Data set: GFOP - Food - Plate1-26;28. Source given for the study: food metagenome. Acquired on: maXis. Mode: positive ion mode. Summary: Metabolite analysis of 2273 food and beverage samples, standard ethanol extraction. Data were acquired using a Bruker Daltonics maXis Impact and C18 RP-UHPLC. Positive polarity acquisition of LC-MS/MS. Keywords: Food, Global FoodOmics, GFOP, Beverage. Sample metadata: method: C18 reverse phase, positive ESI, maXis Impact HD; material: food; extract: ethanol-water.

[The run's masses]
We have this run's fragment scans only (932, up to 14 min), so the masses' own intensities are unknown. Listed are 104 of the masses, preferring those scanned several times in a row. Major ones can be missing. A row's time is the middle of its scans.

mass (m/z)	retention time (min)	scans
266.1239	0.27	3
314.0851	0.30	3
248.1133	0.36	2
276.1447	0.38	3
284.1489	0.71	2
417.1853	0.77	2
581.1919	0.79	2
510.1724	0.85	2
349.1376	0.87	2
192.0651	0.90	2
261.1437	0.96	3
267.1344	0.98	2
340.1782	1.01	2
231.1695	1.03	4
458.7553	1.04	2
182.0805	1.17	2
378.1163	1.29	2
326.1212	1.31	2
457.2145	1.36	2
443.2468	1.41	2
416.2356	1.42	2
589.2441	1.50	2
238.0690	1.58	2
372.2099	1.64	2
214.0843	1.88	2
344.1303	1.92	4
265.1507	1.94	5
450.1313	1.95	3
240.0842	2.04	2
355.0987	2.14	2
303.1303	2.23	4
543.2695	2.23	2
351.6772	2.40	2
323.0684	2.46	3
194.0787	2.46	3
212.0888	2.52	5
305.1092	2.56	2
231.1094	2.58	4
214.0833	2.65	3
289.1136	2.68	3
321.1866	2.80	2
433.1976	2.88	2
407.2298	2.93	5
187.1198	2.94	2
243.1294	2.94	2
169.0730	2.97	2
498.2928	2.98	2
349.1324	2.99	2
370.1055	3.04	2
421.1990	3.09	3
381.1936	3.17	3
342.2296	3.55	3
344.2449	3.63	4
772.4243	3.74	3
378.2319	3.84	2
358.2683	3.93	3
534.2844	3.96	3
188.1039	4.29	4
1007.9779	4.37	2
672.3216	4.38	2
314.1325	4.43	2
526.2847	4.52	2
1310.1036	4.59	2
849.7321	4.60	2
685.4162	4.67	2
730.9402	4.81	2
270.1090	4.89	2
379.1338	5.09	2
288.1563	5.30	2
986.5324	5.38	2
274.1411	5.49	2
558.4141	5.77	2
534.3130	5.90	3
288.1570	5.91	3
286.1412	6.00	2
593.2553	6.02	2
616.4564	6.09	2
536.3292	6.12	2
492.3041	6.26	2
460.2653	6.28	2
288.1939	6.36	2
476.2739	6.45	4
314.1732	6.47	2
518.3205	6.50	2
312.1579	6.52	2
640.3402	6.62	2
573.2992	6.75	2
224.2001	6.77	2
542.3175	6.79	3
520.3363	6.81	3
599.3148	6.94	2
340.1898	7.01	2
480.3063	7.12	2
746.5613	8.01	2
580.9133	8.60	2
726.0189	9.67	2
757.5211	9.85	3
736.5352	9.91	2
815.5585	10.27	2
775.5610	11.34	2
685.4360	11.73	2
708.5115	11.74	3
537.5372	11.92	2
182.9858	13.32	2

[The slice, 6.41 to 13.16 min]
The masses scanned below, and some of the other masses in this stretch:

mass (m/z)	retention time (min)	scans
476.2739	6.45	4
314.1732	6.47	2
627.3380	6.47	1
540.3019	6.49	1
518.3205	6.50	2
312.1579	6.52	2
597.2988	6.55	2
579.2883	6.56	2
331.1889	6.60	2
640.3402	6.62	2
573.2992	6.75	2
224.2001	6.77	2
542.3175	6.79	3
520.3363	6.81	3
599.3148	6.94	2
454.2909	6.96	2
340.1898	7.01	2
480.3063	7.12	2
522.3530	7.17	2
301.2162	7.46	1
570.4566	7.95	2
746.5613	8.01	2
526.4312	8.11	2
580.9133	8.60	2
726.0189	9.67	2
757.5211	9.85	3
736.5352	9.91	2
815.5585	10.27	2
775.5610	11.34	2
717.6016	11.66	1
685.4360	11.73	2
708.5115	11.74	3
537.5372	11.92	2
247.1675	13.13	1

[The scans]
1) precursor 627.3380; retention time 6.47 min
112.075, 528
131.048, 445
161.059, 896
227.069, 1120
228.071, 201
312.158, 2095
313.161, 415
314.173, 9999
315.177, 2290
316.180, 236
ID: Ion formula C38H47N2O6+; adduct and structure open. Likely class: Benzodioxoles.
Fragment ions: 112.075 = C6H10NO+ | 131.048 = C9H7O+ | 161.059 = C10H9O2+ | 227.069 = C14H11O3+ | 312.158 = C19H22NO3+ | 314.173 = C19H24NO3+

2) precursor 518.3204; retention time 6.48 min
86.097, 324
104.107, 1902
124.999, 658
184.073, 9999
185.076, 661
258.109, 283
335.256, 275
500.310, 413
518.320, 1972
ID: [M+H]+ of LPC 18:3, C26H48NO7P (rule-based lipid annotation). Double-bond position and branching are not determined.
Fragment ions: 104.107 = C5H14NO+ | 124.999 = C2H6O4P+ | 184.073 = C5H15NO4P+ | 500.310 = C26H47NO6P+ loss of H2O | 518.320 = C26H49NO7P+ precursor

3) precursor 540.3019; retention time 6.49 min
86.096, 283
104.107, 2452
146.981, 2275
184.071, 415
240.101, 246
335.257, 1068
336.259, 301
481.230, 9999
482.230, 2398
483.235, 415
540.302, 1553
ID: Appears at about the same time as scan 2, and the two masses fit one molecule, C26H48NO7P, as [M+H]+ there and [M+Na]+ here. The ion is then C26H48NNaO7P+.
Fragment ions: 104.107 = C5H14NO+ | 146.981 = C2H5NaO4P+ | 481.230 = C23H39NaO7P+ loss of C3H9N | 482.230 = C22H38NNaO7P+ loss of C4H10 | 540.302 = C26H48NNaO7P+ precursor

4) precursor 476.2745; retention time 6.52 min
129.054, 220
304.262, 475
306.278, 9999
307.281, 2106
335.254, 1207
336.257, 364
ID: Probably LPE 18:3, C23H42NO7P, as [M+H]+.
Fragment ions: 304.262 = C20H34NO+ | 306.278 = C20H36NO+ | 335.254 = C21H35O3+

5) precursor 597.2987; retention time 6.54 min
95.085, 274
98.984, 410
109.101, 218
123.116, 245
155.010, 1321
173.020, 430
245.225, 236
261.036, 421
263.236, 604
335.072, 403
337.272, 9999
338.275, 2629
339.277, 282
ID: Tentatively the lipid LPI 18:2 (C27H49O12P, [M+H]+).
Fragment ions: 98.984 = H4O4P+ | 155.010 = C3H8O5P+ | 173.020 = C3H10O6P+ | 263.236 = C18H31O+ | 335.072 = C9H20O11P+ | 337.272 = C21H37O3+

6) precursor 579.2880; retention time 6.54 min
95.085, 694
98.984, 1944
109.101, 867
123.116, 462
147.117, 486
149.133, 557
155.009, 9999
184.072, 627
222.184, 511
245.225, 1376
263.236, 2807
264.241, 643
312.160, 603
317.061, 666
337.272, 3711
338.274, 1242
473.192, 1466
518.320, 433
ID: Elutes with scan 5, and together they fit one molecule, C27H49O12P, as [M+H]+ there and [M+H-H2O]+ here. That would make the ion C27H48O11P+.
Fragment ions: 95.085 = C7H11+ | 98.984 = H4O4P+ | 109.101 = C8H13+ | 123.116 = C9H15+ | 147.117 = C11H15+ | 149.133 = C11H17+ | 155.009 = C3H8O5P+ | 245.225 = C18H29+ | 263.236 = C18H31O+ | 337.272 = C21H37O3+

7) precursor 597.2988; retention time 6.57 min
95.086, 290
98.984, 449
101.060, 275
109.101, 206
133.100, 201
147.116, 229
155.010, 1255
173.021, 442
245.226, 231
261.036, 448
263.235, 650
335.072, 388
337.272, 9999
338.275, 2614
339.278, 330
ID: Tentatively the lipid LPI 18:2 (C27H49O12P, [M+H]+).
Fragment ions: 98.984 = H4O4P+ | 155.010 = C3H8O5P+ | 263.235 = C18H31O+ | 337.272 = C21H37O3+

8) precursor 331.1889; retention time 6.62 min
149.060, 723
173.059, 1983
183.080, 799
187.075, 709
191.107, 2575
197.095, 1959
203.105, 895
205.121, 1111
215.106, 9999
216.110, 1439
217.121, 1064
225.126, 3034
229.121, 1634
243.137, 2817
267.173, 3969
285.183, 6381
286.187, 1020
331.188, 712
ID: carnosol, C20H26O4, [M+H]+, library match (level 2). SMILES CC(C)c1cc2c(c(O)c1O)C13CCCC(C)(C)C1CC2OC3=O. Class: Lipids and lipid-like molecules > Prenol lipids.
Fragment ions: 149.060 = C9H9O2+ | 173.059 = C11H9O2+ | 183.080 = C13H11O+ | 187.075 = C12H11O2+ | 191.107 = C12H15O2+ | 197.095 = C14H13O+ | 203.105 = C13H15O2+ | 205.121 = C13H17O2+ | 215.106 = C14H15O2+ | 217.121 = C14H17O2+ | 225.126 = C16H17O+ | 229.121 = C15H17O2+ | 243.137 = C16H19O2+ loss of C4H8O2 | 267.173 = C19H23O+ loss of CH2O2 + H2O | 285.183 = C19H25O2+ loss of CH2O2 | 331.188 = C20H27O4+ precursor

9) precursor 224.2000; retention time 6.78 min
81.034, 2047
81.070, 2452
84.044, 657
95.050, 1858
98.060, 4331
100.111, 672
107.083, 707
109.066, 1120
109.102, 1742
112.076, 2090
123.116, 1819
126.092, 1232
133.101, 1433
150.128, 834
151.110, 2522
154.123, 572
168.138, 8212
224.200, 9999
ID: Neutral formula C14H25NO ([M+H]+); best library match Pellitorine, SMILES OC(C=CC=CCCCCC)=NCC(C)C. The isomer FA 10:2 amide of isobutylamine fits about as well. Compound class: Fatty Acyls.
Fragment ions: 81.034 = C5H5O+ | 81.070 = C6H9+ | 84.044 = C4H6NO+ | 95.050 = C6H7O+ | 98.060 = C5H8NO+ | 100.111 = C6H14N+ | 109.066 = C7H9O+ | 109.102 = C8H13+ | 112.076 = C6H10NO+ | 123.116 = C9H15+ | 126.092 = C7H12NO+ loss of C7H14 | 150.128 = C10H16N+ loss of C4H10O | 151.110 = C10H15O+ loss of C4H11N | 154.123 = C9H16NO+ loss of C5H10 | 168.138 = C10H18NO+ loss of C4H8 | 224.200 = C14H26NO+ precursor

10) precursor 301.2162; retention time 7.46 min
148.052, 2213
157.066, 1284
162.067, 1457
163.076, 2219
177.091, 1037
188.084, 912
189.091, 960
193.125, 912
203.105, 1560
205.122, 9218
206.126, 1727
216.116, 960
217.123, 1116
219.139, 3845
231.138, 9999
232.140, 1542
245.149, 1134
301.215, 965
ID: Ion formula C20H29O2+; adduct and structure open.
Fragment ions: 157.066 = C11H9O+ | 163.076 = C10H11O2+ | 177.091 = C11H13O2+ | 189.091 = C12H13O2+ | 203.105 = C13H15O2+ loss of C7H14 | 205.122 = C13H17O2+ loss of C7H12 | 217.123 = C14H17O2+ loss of C6H12 | 219.139 = C14H19O2+ loss of C6H10 | 231.138 = C15H19O2+ loss of C5H10 | 301.215 = C20H29O2+ precursor
Structure candidates for C20H28O2 [M+H]+, most likely first: C=C(C)c1cc2c(c(OC)c1O)C1(C)CCCC(C)(C)C1C2, p=9% | COc1c(C(C)C)cc2c(c1O)C1=C(CC2)C(C)(C)CCC1 (in silico), p=3% | something else, p=88%

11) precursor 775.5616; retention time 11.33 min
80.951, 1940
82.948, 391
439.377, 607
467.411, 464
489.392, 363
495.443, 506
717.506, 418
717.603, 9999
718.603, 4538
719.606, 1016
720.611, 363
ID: Best ion formula, uncertain: C44H80NaO9+. Another ion of the same compound would help confirm this. Much of the strong signal is not assigned to this ion.

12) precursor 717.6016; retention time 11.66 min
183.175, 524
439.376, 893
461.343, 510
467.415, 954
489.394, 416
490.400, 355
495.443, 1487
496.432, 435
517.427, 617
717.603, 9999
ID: Best ion formula, uncertain: C43H82NaO6+.
Fragment ions: 183.175 = C12H23O+ | 489.394 = C29H54NaO4+ | 517.427 = C31H58NaO4+ | 717.603 = C43H82NaO6+ precursor

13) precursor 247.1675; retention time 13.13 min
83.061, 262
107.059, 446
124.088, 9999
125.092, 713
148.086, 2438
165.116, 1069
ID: Best ion formula, uncertain: C12H19N6+.
Fragment ions: 107.059 = C6H7N2+ | 124.088 = C6H10N3+ | 148.086 = C8H10N3+ loss of C4H9N3

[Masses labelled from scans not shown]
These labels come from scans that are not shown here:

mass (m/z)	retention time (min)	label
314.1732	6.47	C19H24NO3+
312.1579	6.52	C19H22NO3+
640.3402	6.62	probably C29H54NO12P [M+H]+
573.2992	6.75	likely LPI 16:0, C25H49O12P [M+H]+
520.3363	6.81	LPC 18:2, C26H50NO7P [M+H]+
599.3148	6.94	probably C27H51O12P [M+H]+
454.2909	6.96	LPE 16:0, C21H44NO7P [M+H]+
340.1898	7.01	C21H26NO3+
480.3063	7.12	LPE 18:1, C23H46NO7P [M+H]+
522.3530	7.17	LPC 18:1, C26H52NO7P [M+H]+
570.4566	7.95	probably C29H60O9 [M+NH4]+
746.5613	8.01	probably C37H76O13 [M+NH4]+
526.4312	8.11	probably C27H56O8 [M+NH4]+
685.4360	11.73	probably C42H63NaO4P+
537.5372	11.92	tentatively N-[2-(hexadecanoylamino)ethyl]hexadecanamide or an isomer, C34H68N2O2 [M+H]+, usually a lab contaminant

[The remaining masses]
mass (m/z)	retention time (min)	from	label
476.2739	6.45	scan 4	likely LPE 18:3, C23H42NO7P [M+H]+
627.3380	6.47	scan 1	C38H47N2O6+
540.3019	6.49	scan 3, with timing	probably [M+Na]+ of the molecule that gives 518.3205 (LPC 18:3)
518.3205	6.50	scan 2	LPC 18:3, C26H48NO7P [M+H]+
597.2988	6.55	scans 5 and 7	tentatively LPI 18:2, C27H49O12P [M+H]+
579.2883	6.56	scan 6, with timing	probably [M+H-H2O]+ of the molecule that gives 597.2988 (tentatively LPI 18:2)
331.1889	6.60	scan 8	putatively carnosol, C20H26O4 [M+H]+
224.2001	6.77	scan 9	putatively Pellitorine or an isomer, C14H25NO [M+H]+
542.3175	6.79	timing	probably [M+Na]+ of the molecule that gives 520.3363 (LPC 18:2)
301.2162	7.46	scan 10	C20H29O2+
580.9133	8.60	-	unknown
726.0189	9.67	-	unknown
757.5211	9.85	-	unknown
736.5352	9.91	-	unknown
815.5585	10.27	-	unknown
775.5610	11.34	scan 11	tentatively C44H80NaO9+ (the spectrum may be mixed)
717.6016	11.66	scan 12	tentatively C43H82NaO6+
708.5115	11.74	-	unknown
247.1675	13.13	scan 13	tentatively C12H19N6+

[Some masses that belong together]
- At 6.50 min, 2 masses probably come from one molecule, LPC 18:3 (C26H48NO7P): 518.3205 [M+H]+ and 540.3019 [M+Na]+.
- At 6.55 min, 2 masses probably come from one molecule, tentatively LPI 18:2 (C27H49O12P): 597.2988 [M+H]+ and 579.2883 [M+H-H2O]+.
- At 6.81 min, 2 masses probably come from one molecule, LPC 18:2 (C26H50NO7P): 520.3363 [M+H]+ and 542.3175 [M+Na]+.